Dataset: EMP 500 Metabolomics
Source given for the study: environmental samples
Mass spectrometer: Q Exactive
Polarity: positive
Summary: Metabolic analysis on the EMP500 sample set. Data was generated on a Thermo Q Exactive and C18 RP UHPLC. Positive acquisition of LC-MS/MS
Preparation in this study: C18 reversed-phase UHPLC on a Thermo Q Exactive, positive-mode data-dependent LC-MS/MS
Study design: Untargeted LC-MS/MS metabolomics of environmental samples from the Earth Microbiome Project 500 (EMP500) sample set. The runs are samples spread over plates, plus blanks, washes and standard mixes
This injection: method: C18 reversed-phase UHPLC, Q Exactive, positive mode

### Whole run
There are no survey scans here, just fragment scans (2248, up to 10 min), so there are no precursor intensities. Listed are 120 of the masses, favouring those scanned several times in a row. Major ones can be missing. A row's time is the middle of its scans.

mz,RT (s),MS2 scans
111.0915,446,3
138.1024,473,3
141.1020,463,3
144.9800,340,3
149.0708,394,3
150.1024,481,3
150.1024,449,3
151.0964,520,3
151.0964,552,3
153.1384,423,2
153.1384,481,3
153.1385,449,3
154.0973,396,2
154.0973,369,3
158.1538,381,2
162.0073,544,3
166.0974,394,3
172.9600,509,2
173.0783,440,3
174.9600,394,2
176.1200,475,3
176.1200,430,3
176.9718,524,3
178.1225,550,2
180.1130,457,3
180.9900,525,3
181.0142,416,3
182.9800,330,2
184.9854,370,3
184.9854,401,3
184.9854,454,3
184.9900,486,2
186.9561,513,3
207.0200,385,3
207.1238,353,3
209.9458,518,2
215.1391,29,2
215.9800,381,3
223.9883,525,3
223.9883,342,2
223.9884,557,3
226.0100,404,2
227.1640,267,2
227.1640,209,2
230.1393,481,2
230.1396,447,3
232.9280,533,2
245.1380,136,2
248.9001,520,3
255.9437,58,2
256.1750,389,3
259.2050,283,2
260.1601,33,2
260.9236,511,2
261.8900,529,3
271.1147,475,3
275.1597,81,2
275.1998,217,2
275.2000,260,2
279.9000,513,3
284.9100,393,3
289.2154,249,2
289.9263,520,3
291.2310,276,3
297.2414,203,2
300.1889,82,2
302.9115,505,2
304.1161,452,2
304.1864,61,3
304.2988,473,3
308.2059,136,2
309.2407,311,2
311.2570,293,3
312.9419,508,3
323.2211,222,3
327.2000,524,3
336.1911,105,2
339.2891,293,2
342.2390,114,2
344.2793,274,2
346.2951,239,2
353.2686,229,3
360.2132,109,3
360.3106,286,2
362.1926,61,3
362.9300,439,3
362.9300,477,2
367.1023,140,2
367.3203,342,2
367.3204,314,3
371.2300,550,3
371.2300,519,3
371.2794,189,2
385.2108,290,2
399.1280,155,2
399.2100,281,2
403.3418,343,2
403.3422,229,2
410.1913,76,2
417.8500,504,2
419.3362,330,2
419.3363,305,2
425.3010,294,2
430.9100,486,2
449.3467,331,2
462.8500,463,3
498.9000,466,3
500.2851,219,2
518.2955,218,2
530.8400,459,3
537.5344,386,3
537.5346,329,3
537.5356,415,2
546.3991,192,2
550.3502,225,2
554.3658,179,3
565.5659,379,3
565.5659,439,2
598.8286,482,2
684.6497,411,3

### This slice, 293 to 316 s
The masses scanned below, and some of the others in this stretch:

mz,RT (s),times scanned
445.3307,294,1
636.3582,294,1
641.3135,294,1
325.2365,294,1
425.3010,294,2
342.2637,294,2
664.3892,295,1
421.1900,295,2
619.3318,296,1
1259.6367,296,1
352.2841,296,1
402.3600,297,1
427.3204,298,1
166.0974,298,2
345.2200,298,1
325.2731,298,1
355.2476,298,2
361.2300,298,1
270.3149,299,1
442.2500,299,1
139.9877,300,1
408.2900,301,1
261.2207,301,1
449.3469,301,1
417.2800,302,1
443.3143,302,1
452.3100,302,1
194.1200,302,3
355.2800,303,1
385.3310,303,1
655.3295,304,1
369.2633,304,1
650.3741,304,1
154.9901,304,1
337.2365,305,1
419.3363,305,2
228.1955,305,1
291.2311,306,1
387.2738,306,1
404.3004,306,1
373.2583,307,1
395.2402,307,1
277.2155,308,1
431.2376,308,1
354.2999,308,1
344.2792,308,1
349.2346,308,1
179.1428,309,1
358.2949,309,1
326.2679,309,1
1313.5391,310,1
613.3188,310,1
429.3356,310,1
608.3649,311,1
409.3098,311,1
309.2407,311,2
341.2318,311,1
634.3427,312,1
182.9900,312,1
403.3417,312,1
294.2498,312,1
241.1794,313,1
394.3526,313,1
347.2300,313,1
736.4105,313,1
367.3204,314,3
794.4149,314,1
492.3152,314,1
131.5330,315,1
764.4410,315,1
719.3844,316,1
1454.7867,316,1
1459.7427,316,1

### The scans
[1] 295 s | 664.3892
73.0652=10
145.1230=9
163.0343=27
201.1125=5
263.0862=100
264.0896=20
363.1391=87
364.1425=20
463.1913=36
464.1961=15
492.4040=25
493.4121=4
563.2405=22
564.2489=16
Ion formula probably C32H58NO13+. A better scan would help confirm this. (p = 0.90).
Assigned peaks: 363.1391 = C26H19O2+; 263.0862 = C21H11+; 201.1125 = C10H17O4+; 145.1230 = C8H17O2+; 73.0652 = C4H9O+

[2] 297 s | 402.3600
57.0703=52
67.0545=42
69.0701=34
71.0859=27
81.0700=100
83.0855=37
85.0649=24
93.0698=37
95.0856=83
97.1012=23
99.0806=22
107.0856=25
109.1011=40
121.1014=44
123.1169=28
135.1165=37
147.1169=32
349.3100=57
By mass alone: 147.1169 C11H15+, 135.1165 C10H15+, 123.1169 C9H15+, 121.1014 C9H13+, 109.1011 C8H13+, 107.0856 C8H11+, 99.0806 C6H11O+, 97.1012 C7H13+, 95.0856 C7H11+, 93.0698 C7H9+, 85.0649 C5H9O+, 83.0855 C6H11+, 81.0700 C6H9+, 71.0859 C5H11+, 69.0701 C5H9+, 67.0545 C5H7+, 57.0703 C4H9+. Formula: undetermined. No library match.

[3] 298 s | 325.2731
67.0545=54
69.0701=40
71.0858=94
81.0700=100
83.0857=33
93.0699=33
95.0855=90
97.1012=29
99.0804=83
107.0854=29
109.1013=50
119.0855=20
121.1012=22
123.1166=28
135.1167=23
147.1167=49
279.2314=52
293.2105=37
C20H37O3+; most likely C20H36O3 as [M+H]+. No structure assigned. (p = 0.94). Likely class: Fatty Acyls.
Assigned peaks: 279.2314 = C18H31O2+ (C2H6O lost); 147.1167 = C11H15+; 135.1167 = C10H15+ (C10H22O3 lost); 123.1166 = C9H15+; 121.1012 = C9H13+; 119.0855 = C9H11+; 109.1013 = C8H13+; 107.0854 = C8H11+; 99.0804 = C6H11O+; 97.1012 = C7H13+; 95.0855 = C7H11+; 93.0699 = C7H9+; 83.0857 = C6H11+; 81.0700 = C6H9+; 71.0858 = C5H11+; 69.0701 = C5H9+; 67.0545 = C5H7+

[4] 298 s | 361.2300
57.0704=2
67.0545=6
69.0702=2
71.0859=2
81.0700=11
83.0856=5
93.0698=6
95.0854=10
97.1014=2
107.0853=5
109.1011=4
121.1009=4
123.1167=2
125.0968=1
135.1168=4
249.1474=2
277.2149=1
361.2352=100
By mass alone: 135.1168 C10H15+, 125.0968 C8H13O+, 123.1167 C9H15+, 121.1009 C9H13+, 109.1011 C8H13+, 107.0853 C8H11+, 97.1014 C7H13+, 95.0854 C7H11+, 93.0698 C7H9+, 83.0856 C6H11+, 81.0700 C6H9+, 71.0859 C5H11+, 69.0702 C5H9+, 67.0545 C5H7+, 57.0704 C4H9+. Ranked ion formulas (unconfirmed): C21H33N2OS+, score 0.09. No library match.

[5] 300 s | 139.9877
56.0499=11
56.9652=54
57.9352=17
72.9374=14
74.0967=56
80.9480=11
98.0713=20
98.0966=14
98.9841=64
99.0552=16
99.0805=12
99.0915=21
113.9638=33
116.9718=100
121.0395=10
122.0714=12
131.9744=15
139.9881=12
Likely inorganic or metal-containing ion. (p = 0.80)

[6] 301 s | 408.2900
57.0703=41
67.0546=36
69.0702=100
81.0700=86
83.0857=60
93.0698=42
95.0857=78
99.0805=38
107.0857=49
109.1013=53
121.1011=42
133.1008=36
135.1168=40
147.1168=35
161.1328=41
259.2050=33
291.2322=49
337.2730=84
Ion formula C27H38NO2+; adduct and structure open. A better scan would help confirm this. (p = 0.92).
Assigned peaks: 291.2322 = C19H31O2+ (C8H7N lost); 259.2050 = C18H27O+ (C9H11NO lost); 161.1328 = C12H17+; 147.1168 = C11H15+; 135.1168 = C10H15+; 133.1008 = C10H13+; 121.1011 = C9H13+; 109.1013 = C8H13+; 107.0857 = C8H11+; 99.0805 = C6H11O+; 95.0857 = C7H11+; 93.0698 = C7H9+; 83.0857 = C6H11+; 81.0700 = C6H9+; 69.0702 = C5H9+; 67.0546 = C5H7+; 57.0703 = C4H9+

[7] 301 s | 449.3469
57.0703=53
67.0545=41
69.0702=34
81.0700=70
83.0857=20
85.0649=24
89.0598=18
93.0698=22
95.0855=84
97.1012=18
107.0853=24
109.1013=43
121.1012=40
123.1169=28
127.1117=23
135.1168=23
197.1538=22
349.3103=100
Ranked ion formulas (unconfirmed): C24H49O7+, score 0.84. Top candidate: [M+H]+ of C24H48O7. Under C24H49O7+: fragment formulas: 349.3103 C23H41O2+, 197.1538 C12H21O2+, 135.1168 C10H15+, 127.1117 C8H15O+, 123.1169 C9H15+, 121.1012 C9H13+, 109.1013 C8H13+, 107.0853 C8H11+, 97.1012 C7H13+, 95.0855 C7H11+, 93.0698 C7H9+, 85.0649 C5H9O+, 83.0857 C6H11+, 81.0700 C6H9+, 69.0702 C5H9+, 67.0545 C5H7+, 57.0703 C4H9+. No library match.

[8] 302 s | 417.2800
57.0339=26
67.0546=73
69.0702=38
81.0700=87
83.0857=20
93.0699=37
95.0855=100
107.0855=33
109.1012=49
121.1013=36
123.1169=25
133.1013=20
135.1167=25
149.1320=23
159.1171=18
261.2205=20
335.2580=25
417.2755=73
By mass alone: 159.1171 C12H15+, 149.1320 C11H17+, 135.1167 C10H15+, 133.1013 C10H13+, 123.1169 C9H15+, 121.1013 C9H13+, 109.1012 C8H13+, 107.0855 C8H11+, 95.0855 C7H11+, 93.0699 C7H9+, 83.0857 C6H11+, 81.0700 C6H9+, 69.0702 C5H9+, 67.0546 C5H7+, 57.0339 C3H5O+. Ranked ion formulas (unconfirmed): C29H37O2+, score 0.16. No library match.

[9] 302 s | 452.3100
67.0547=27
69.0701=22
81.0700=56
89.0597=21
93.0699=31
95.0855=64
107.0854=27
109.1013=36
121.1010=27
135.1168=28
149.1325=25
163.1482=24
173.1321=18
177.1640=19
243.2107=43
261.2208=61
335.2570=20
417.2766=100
By mass alone: 173.1321 C13H17+, 163.1482 C12H19+, 149.1325 C11H17+, 135.1168 C10H15+, 121.1010 C9H13+, 109.1013 C8H13+, 107.0854 C8H11+, 95.0855 C7H11+, 93.0699 C7H9+, 89.0597 C4H9O2+, 81.0700 C6H9+, 69.0701 C5H9+, 67.0547 C5H7+. Ranked ion formulas (unconfirmed): C24H42N3O5+, score 0.14. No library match.

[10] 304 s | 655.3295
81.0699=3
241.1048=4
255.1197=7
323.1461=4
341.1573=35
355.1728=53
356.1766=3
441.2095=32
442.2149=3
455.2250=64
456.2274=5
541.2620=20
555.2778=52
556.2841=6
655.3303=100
Tentatively COC(=O)C(OC(=O)C(OC(=O)C(OC(=O)C(OC(=O)C(OC(=O)C(O)C(C)C)C(C)C)C(C)C)C(C)C)C(C)C)C(C)C (C31H52O13, [M+Na]+). (p = 0.67). Likely class: Carboxylic acids and derivatives.
Assigned peaks: 655.3303 = precursor; 355.1728 = C16H28NaO7+; 341.1573 = C15H26NaO7+; 323.1461 = C15H24NaO6+; 255.1197 = C11H20NaO5+; 241.1048 = C10H18NaO5+; 81.0699 = C6H9+
Ranked candidates for C31H52O13 [M+Na]+: COC(=O)C(OC(=O)C(OC(=O)C(OC(=O)C(OC(=O)C(OC(=O)C(O)C(C)C)C(C)C)C(C)C)C(C)C)C(C)C)C(C)C (0.67); not listed (0.33)

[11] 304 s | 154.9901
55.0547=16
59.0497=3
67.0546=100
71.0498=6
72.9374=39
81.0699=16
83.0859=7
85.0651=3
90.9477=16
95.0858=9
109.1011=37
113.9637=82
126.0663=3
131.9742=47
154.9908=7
Reads as iron adduct ion (FeC4H7N2O+). (p = 0.94)

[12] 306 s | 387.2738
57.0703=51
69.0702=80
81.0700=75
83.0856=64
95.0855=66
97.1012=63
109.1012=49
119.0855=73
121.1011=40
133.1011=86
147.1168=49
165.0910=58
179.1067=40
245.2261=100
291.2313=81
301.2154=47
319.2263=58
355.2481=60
C21H39O6+; most likely C21H38O6 as [M+H]+. No structure assigned. (p = 0.99). Likely class: Carboxylic acids and derivatives.
Assigned peaks: 355.2481 = C20H35O5+ (CH4O lost); 319.2263 = C20H31O3+; 301.2154 = C20H29O2+; 291.2313 = C19H31O2+; 245.2261 = C18H29+; 179.1067 = C11H15O2+; 165.0910 = C10H13O2+; 147.1168 = C11H15+; 133.1011 = C10H13+; 121.1011 = C9H13+; 119.0855 = C9H11+; 109.1012 = C8H13+; 97.1012 = C7H13+; 95.0855 = C7H11+; 83.0856 = C6H11+; 81.0700 = C6H9+; 69.0702 = C5H9+; 57.0703 = C4H9+
Ranked candidates for C21H38O6 [M+H]+: Isorangiformic acid, CCCCCCCCCCCCCCC(C(=O)O)C(CC(=O)O)C(=O)OC (0.04); 2-(2-methoxy-2-oxoethyl)-3-tetradecylbutanedioic acid, CCCCCCCCCCCCCCC(C(=O)O)C(CC(=O)OC)C(=O)O (0.04); Rangiformic acid, CCCCCCCCCCCCCCC(C(=O)OC)C(CC(=O)O)C(=O)O (0.04); not listed (0.88)

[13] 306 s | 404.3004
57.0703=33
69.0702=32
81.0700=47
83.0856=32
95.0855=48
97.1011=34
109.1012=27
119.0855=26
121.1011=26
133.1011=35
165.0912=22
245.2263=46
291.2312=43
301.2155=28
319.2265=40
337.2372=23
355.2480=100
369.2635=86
Appears at about the same time as scan 12, and together they fit one molecule, C21H38O6, as [M+H]+ there and [M+NH4]+ here. That would make the ion C21H42NO6+.
Assigned peaks: 369.2635 = C21H37O5+ (H2O + NH3 lost); 355.2480 = C20H35O5+; 337.2372 = C20H33O4+; 319.2265 = C20H31O3+; 301.2155 = C20H29O2+; 291.2312 = C19H31O2+; 245.2263 = C18H29+; 165.0912 = C10H13O2+; 133.1011 = C10H13+; 121.1011 = C9H13+; 119.0855 = C9H11+; 109.1012 = C8H13+; 97.1011 = C7H13+; 95.0855 = C7H11+; 83.0856 = C6H11+; 81.0700 = C6H9+; 69.0702 = C5H9+; 57.0703 = C4H9+

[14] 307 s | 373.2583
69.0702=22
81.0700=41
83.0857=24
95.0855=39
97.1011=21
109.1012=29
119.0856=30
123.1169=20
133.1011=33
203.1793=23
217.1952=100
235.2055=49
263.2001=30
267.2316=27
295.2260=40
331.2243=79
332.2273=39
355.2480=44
Ion formula probably C20H37O6+. (p = 0.87).
Assigned peaks: 355.2480 = C20H35O5+ (H2O lost); 295.2260 = C18H31O3+ (C2H6O3 lost); 267.2316 = C17H31O2+ (C3H6O4 lost); 263.2001 = C17H27O2+; 235.2055 = C16H27O+ (C4H10O5 lost); 203.1793 = C15H23+; 133.1011 = C10H13+; 123.1169 = C9H15+; 119.0856 = C9H11+; 109.1012 = C8H13+; 97.1011 = C7H13+; 95.0855 = C7H11+; 83.0857 = C6H11+; 81.0700 = C6H9+; 69.0702 = C5H9+

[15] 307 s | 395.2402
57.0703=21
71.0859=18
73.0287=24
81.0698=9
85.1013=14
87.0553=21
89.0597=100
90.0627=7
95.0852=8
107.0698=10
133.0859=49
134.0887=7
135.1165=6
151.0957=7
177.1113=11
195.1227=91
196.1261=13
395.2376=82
By mass alone: 135.1165 C10H15+, 133.0859 C6H13O3+, 107.0698 C4H11O3+, 95.0852 C7H11+, 89.0597 C4H9O2+, 87.0553 C3H7N2O+, 85.1013 C6H13+, 81.0698 C6H9+, 73.0287 C3H5O2+, 71.0859 C5H11+, 57.0703 C4H9+. Ranked ion formulas (unconfirmed): C22H35O6+, score 0.10. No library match.

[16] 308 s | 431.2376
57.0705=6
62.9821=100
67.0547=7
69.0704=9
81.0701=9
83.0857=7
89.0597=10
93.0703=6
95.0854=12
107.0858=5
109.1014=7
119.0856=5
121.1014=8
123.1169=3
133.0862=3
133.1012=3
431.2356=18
Appears at about the same time as scan 12, and the two masses fit one molecule, C21H38O6, as [M+H]+ there and [M+2Na-H]+ here. Going by this scan only: By mass alone: 121.1014 C9H13+, 109.1014 C8H13+, 107.0858 C8H11+, 95.0854 C7H11+, 93.0703 C7H9+, 89.0597 C4H9O2+, 83.0857 C6H11+, 81.0701 C6H9+, 69.0704 C5H9+, 67.0547 C5H7+, 57.0705 C4H9+. Formula: undetermined. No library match.

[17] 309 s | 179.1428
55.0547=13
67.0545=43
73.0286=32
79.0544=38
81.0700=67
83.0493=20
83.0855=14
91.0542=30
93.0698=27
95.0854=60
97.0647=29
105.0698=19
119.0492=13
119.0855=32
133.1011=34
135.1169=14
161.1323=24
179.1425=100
Ion formula C12H19O+; adduct and structure open. (p = 0.99).
Assigned peaks: 179.1425 = precursor; 161.1323 = C12H17+ (H2O lost); 135.1169 = C10H15+ (C2H4O lost); 133.1011 = C10H13+ (C2H6O lost); 119.0855 = C9H11+ (C3H8O lost); 105.0698 = C8H9+ (C4H10O lost); 97.0647 = C6H9O+ (C6H10 lost); 95.0854 = C7H11+ (C5H8O lost); 93.0698 = C7H9+ (C5H10O lost); 91.0542 = C7H7+ (C5H12O lost); 83.0855 = C6H11+ (C6H8O lost); 83.0493 = C5H7O+ (C7H12 lost); 81.0700 = C6H9+ (C6H10O lost); 79.0544 = C6H7+ (C6H12O lost); 67.0545 = C5H7+ (C7H12O lost); 55.0547 = C4H7+ (C8H12O lost)

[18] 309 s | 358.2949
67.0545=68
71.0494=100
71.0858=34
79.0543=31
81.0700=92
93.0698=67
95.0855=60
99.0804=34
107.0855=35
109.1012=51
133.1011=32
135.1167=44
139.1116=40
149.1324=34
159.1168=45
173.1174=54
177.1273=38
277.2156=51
Ion formula C20H40NO4+; adduct and structure open. (p = 0.99).
Assigned peaks: 277.2156 = C18H29O2+; 177.1273 = C12H17O+; 173.1174 = C9H17O3+ (C11H23NO lost); 159.1168 = C12H15+; 149.1324 = C11H17+; 139.1116 = C9H15O+; 135.1167 = C10H15+; 133.1011 = C10H13+; 109.1012 = C8H13+; 107.0855 = C8H11+; 99.0804 = C6H11O+; 95.0855 = C7H11+; 93.0698 = C7H9+; 81.0700 = C6H9+; 79.0543 = C6H7+; 71.0858 = C5H11+; 71.0494 = C4H7O+; 67.0545 = C5H7+

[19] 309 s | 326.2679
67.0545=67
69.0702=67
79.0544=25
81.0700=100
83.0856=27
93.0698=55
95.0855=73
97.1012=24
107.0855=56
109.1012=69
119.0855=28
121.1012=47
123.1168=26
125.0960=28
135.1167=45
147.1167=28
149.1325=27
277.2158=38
Ion formula C19H36NO3+; adduct and structure open. (p = 1.00).
Assigned peaks: 277.2158 = C18H29O2+; 149.1325 = C11H17+ (C8H19NO3 lost); 147.1167 = C11H15+; 135.1167 = C10H15+ (C9H21NO3 lost); 125.0960 = C8H13O+; 123.1168 = C9H15+; 121.1012 = C9H13+; 119.0855 = C9H11+; 109.1012 = C8H13+; 107.0855 = C8H11+; 97.1012 = C7H13+; 95.0855 = C7H11+; 93.0698 = C7H9+; 83.0856 = C6H11+; 81.0700 = C6H9+; 79.0544 = C6H7+; 69.0702 = C5H9+; 67.0545 = C5H7+

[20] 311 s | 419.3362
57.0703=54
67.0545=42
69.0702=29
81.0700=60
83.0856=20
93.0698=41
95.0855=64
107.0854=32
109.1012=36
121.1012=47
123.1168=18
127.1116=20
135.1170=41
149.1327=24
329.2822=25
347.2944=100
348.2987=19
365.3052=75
C23H47O6+; most likely C23H46O6 as [M+H]+. No structure assigned. A better scan would help confirm this. (p = 0.87).
Assigned peaks: 365.3052 = C23H41O3+ (3 H2O lost); 347.2944 = C23H39O2+; 329.2822 = C23H37O+; 149.1327 = C11H17+; 135.1170 = C10H15+; 127.1116 = C8H15O+; 123.1168 = C9H15+; 121.1012 = C9H13+; 109.1012 = C8H13+; 107.0854 = C8H11+; 95.0855 = C7H11+; 93.0698 = C7H9+; 83.0856 = C6H11+; 81.0700 = C6H9+; 69.0702 = C5H9+; 67.0545 = C5H7+; 57.0703 = C4H9+
Ranked candidates for C23H46O6 [M+H]+: 9,10,12,13-tetrahydroxytricosanoic acid, CCCCCCCCCCC(O)C(O)CC(O)C(O)CCCCCCCC(=O)O (0.09); CCCCCCCC(O)C(O)CCC(O)C(O)CCCCCCCCCC(=O)O (in silico) (0.05); not listed (0.86)

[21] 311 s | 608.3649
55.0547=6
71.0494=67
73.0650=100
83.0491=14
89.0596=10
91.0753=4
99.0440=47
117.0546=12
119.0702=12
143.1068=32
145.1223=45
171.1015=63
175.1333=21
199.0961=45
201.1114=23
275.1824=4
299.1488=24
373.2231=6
By mass alone: 145.1223 C8H17O2+, 143.1068 C8H15O2+, 119.0702 C5H11O3+, 117.0546 C5H9O3+, 89.0596 C4H9O2+, 73.0650 C4H9O+, 71.0494 C4H7O+, 55.0547 C4H7+. Ranked ion formulas (unconfirmed): C29H54NO12+, score 0.15. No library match.

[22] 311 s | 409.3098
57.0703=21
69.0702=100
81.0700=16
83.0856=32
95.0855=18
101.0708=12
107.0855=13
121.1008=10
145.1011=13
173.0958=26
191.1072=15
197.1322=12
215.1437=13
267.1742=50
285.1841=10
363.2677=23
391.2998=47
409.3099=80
Ion formula probably C28H41O2+. (p = 0.81).
Assigned peaks: 409.3099 = precursor; 391.2998 = C28H39O+ (H2O lost); 363.2677 = C26H35O+ (C2H6O lost); 285.1841 = C19H25O2+ (C9H16 lost); 267.1742 = C19H23O+ (C9H18O lost); 215.1437 = C15H19O+ (C13H22O lost); 197.1322 = C15H17+; 191.1072 = C12H15O2+; 173.0958 = C12H13O+; 145.1011 = C11H13+; 121.1008 = C9H13+; 107.0855 = C8H11+; 95.0855 = C7H11+; 83.0856 = C6H11+; 81.0700 = C6H9+; 69.0702 = C5H9+; 57.0703 = C4H9+

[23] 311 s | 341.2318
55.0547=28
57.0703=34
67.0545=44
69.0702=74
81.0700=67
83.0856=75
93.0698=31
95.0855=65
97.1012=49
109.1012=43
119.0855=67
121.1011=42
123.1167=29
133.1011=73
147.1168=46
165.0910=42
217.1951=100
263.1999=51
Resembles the [M+H]+ spectrum of Acaranoic acid (CCCCCCCCCCC1CC(C(=O)O)C(C)C(=O)O1, m/z 299.2217); the precursor differs by +C2H2O. Formula C19H32O5, [M+H]+. Most simply an acetyl group added, position undetermined. The formula is firmer than the structure.
Assigned peaks: 263.1999 = C17H27O2+ (C2H6O3 lost); 217.1951 = C16H25+ (C3H8O5 lost); 165.0910 = C10H13O2+ (C9H20O3 lost); 147.1168 = C11H15+ (C8H18O5 lost); 133.1011 = C10H13+; 123.1167 = C9H15+; 121.1011 = C9H13+; 119.0855 = C9H11+; 109.1012 = C8H13+; 97.1012 = C7H13+; 95.0855 = C7H11+; 93.0698 = C7H9+; 83.0856 = C6H11+; 81.0700 = C6H9+; 69.0702 = C5H9+; 67.0545 = C5H7+; 57.0703 = C4H9+; 55.0547 = C4H7+

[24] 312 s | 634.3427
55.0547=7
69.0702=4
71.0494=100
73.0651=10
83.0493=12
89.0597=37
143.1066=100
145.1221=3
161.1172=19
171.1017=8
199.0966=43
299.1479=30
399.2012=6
Ion formula probably C30H52NO13+. (p = 0.59).
Assigned peaks: 399.2012 = C20H31O8+; 299.1479 = C15H23O6+; 199.0966 = C10H15O4+; 171.1017 = C9H15O3+; 161.1172 = C8H17O3+; 143.1066 = C8H15O2+; 89.0597 = C4H9O2+; 83.0493 = C5H7O+; 73.0651 = C4H9O+; 71.0494 = C4H7O+; 55.0547 = C4H7+

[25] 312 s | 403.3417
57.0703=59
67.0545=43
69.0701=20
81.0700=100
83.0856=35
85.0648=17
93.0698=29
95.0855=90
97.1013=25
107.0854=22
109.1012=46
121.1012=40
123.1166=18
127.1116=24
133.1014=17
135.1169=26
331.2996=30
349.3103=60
C23H47O5+; most likely C23H46O5 as [M+H]+. No structure assigned. (p = 0.96). Likely class: Fatty Acyls.
Assigned peaks: 349.3103 = C23H41O2+ (3 H2O lost); 331.2996 = C23H39O+; 135.1169 = C10H15+; 133.1014 = C10H13+; 127.1116 = C8H15O+; 123.1166 = C9H15+; 121.1012 = C9H13+; 109.1012 = C8H13+; 107.0854 = C8H11+; 97.1013 = C7H13+; 95.0855 = C7H11+; 93.0698 = C7H9+; 85.0648 = C5H9O+; 83.0856 = C6H11+; 81.0700 = C6H9+; 69.0701 = C5H9+; 67.0545 = C5H7+; 57.0703 = C4H9+

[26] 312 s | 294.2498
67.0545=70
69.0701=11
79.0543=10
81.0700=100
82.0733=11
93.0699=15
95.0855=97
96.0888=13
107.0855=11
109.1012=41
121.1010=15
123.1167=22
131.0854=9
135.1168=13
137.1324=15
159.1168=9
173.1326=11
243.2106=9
A weak lead: FA 18:3 methyl ester, C19H32O2, [M+H]+. What was isolated is the M+1 isotope of that ion. (p = 0.51)

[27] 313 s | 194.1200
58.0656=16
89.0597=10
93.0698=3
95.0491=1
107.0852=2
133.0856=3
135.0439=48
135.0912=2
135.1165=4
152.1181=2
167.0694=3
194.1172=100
C11H16NO2+; most likely C11H15NO2 as [M+H]+. No structure assigned. (p = 0.82).
Assigned peaks: 194.1172 = precursor; 135.1165 = C10H15+ (CHNO2 lost); 135.0439 = C8H7O2+ (C3H9N lost); 107.0852 = C8H11+ (C3H5NO2 lost); 93.0698 = C7H9+ (C4H7NO2 lost); 58.0656 = C3H8N+ (C8H8O2 lost)

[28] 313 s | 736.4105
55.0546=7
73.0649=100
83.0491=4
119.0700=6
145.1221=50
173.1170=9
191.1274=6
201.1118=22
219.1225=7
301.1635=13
C35H62NO15+; most likely C35H58O15 as [M+NH4]+. No structure assigned. (p = 0.91). Likely class: Carboxylic acids and derivatives.
Assigned peaks: 301.1635 = C15H25O6+; 219.1225 = C10H19O5+; 201.1118 = C10H17O4+; 191.1274 = C9H19O4+; 173.1170 = C9H17O3+; 145.1221 = C8H17O2+; 119.0700 = C5H11O3+; 83.0491 = C5H7O+; 73.0649 = C4H9O+; 55.0546 = C4H7+
Ranked candidates for C35H58O15 [M+NH4]+: CC(C)C(O)C(=O)OC(C(=O)OC(C(=O)OC(C(=O)OC(C(=O)OC(C(=O)OC(C(=O)O)C(C)C)C(C)C)C(C)C)C(C)C)C(C)C)C(C)C (in silico) (0.22); not listed (0.78)

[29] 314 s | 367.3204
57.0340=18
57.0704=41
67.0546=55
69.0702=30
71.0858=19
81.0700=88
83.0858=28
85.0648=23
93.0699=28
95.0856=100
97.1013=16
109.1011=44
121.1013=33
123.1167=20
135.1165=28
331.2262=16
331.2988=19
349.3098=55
Appears at about the same time as scan 25, and together they fit one molecule, C23H46O5, as [M+H]+ there and [M+H-2H2O]+ here. That would make the ion C23H43O3+.
Assigned peaks: 349.3098 = C23H41O2+ (H2O lost); 331.2988 = C23H39O+ (2 H2O lost); 135.1165 = C10H15+; 123.1167 = C9H15+; 121.1013 = C9H13+; 109.1011 = C8H13+; 97.1013 = C7H13+; 95.0856 = C7H11+; 93.0699 = C7H9+; 85.0648 = C5H9O+; 83.0858 = C6H11+; 81.0700 = C6H9+; 71.0858 = C5H11+; 69.0702 = C5H9+; 67.0546 = C5H7+; 57.0704 = C4H9+; 57.0340 = C3H5O+

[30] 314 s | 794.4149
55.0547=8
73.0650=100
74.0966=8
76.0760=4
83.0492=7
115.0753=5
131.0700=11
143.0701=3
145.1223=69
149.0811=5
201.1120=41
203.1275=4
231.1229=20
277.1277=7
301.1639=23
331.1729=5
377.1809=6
By mass alone: 145.1223 C8H17O2+, 83.0492 C5H7O+, 74.0966 C4H12N+, 73.0650 C4H9O+, 55.0547 C4H7+. Formula: undetermined. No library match.

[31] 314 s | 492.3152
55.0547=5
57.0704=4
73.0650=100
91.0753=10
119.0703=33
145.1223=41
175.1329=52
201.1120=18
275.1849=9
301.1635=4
Ion formula probably C24H46NO9+. (p = 0.51).
Assigned peaks: 301.1635 = C15H25O6+ (C9H21NO3 lost); 275.1849 = C14H27O5+; 201.1120 = C10H17O4+; 175.1329 = C9H19O3+; 145.1223 = C8H17O2+; 119.0703 = C5H11O3+; 91.0753 = C4H11O2+; 73.0650 = C4H9O+; 57.0704 = C4H9+; 55.0547 = C4H7+

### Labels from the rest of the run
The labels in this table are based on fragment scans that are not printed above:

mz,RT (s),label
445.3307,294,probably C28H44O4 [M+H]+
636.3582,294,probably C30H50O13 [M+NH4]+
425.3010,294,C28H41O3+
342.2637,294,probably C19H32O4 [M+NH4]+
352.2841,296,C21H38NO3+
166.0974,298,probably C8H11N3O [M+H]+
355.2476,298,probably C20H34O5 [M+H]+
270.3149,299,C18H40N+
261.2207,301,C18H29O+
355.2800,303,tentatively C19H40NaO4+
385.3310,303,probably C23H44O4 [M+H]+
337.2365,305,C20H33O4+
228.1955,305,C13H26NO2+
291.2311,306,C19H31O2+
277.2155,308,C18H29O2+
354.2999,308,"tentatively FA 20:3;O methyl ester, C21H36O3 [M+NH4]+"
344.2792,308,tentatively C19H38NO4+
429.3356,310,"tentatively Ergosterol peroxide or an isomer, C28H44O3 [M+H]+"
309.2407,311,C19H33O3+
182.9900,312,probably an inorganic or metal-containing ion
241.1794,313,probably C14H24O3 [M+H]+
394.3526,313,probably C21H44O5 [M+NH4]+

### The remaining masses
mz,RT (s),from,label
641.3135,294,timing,probably [M+Na]+ of the molecule that gives 636.3582 (C30H50O13)
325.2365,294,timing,probably [M+H]+ of the molecule that gives 342.2637 (C19H32O4)
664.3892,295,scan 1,tentatively C32H58NO13+
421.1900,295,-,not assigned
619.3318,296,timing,probably [M+H]+ of the molecule that gives 636.3582 (C30H50O13)
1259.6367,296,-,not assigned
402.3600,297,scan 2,not assigned
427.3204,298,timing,probably [M+H-H2O]+ of the molecule that gives 445.3307 (C28H44O4)
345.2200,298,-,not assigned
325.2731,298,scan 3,probably C20H36O3 [M+H]+
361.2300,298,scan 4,not assigned
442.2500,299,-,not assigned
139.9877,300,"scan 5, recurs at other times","probably an inorganic or metal-containing ion (perhaps background, or a peak's tail)"
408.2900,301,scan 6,probably C27H38NO2+
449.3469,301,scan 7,not assigned
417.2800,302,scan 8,not assigned
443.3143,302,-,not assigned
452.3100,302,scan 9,not assigned
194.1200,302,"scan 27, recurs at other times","probably C11H15NO2 [M+H]+ (perhaps background, or a peak's tail)"
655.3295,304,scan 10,"tentatively COC(=O)C(OC(=O)C(OC(=O)C(OC(=O)C(OC(=O)C(OC(=O)C(O)C(C)C)C(C)C)C(C)C)C(C)C)C(C)C)C(C)C, C31H52O13 [M+Na]+"
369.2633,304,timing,probably [M+H-H2O]+ of the molecule that gives 387.2738 (C21H38O6)
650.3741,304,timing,probably [M+NH4]+ of the molecule that gives 655.3295 (C31H52O13)
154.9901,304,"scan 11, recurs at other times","probably an iron adduct ion (perhaps background, or a peak's tail)"
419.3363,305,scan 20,probably C23H46O6 [M+H]+
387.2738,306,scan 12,probably C21H38O6 [M+H]+
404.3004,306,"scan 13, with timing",probably [M+NH4]+ of the molecule that gives 387.2738 (C21H38O6)
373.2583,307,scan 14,tentatively C20H37O6+
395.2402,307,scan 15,not assigned
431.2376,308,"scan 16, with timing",probably [M+2Na-H]+ of the molecule that gives 387.2738 (C21H38O6)
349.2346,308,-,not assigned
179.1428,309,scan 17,C12H19O+
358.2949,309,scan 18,C20H40NO4+
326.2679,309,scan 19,C19H36NO3+
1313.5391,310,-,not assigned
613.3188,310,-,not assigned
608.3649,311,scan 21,not assigned
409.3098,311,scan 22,tentatively C28H41O2+
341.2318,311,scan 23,probably C19H32O5 [M+H]+
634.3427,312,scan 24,tentatively C30H52NO13+
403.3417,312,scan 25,probably C23H46O5 [M+H]+
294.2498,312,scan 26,perhaps an isotope peak of C19H33O2+
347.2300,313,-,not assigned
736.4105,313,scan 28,probably C35H58O15 [M+NH4]+
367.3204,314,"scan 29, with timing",probably [M+H-2H2O]+ of the molecule that gives 403.3417 (C23H46O5)
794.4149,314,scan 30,not assigned
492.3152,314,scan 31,tentatively C24H46NO9+
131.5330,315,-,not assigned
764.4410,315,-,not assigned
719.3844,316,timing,probably [M+H]+ of the molecule that gives 736.4105 (C35H58O15)
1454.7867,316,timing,probably [2M+NH4]+ of the molecule that gives 736.4105 (C35H58O15)
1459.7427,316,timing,probably [2M+Na]+ of the molecule that gives 736.4105 (C35H58O15)

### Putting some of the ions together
- At 294 s, 2 masses probably come from one molecule, C28H44O4: 445.3307 [M+H]+ and 427.3204 [M+H-H2O]+.
- At 294 s, 3 masses probably come from one molecule, C30H50O13: 636.3582 [M+NH4]+, 619.3318 [M+H]+ and 641.3135 [M+Na]+.
- At 294 s, 2 masses probably come from one molecule, C19H32O4: 342.2637 [M+NH4]+ and 325.2365 [M+H]+.
- At 304 s, 2 masses probably come from one molecule, tentatively COC(=O)C(OC(=O)C(OC(=O)C(OC(=O)C(OC(=O)C(OC(=O)C(O)C(C)C)C(C)C)C(C)C)C(C)C)C(C)C)C(C)C (C31H52O13): 655.3295 [M+Na]+ and 650.3741 [M+NH4]+.
- At 306 s, 4 masses probably come from one molecule, C21H38O6: 387.2738 [M+H]+, 404.3004 [M+NH4]+, 369.2633 [M+H-H2O]+ and 431.2376 [M+2Na-H]+.
- At 312 s, 2 masses probably come from one molecule, C23H46O5: 403.3417 [M+H]+ and 367.3204 [M+H-2H2O]+.
- At 313 s, 4 masses probably come from one molecule, C35H58O15: 736.4105 [M+NH4]+, 719.3844 [M+H]+, 1459.7427 [2M+Na]+ and 1454.7867 [2M+NH4]+.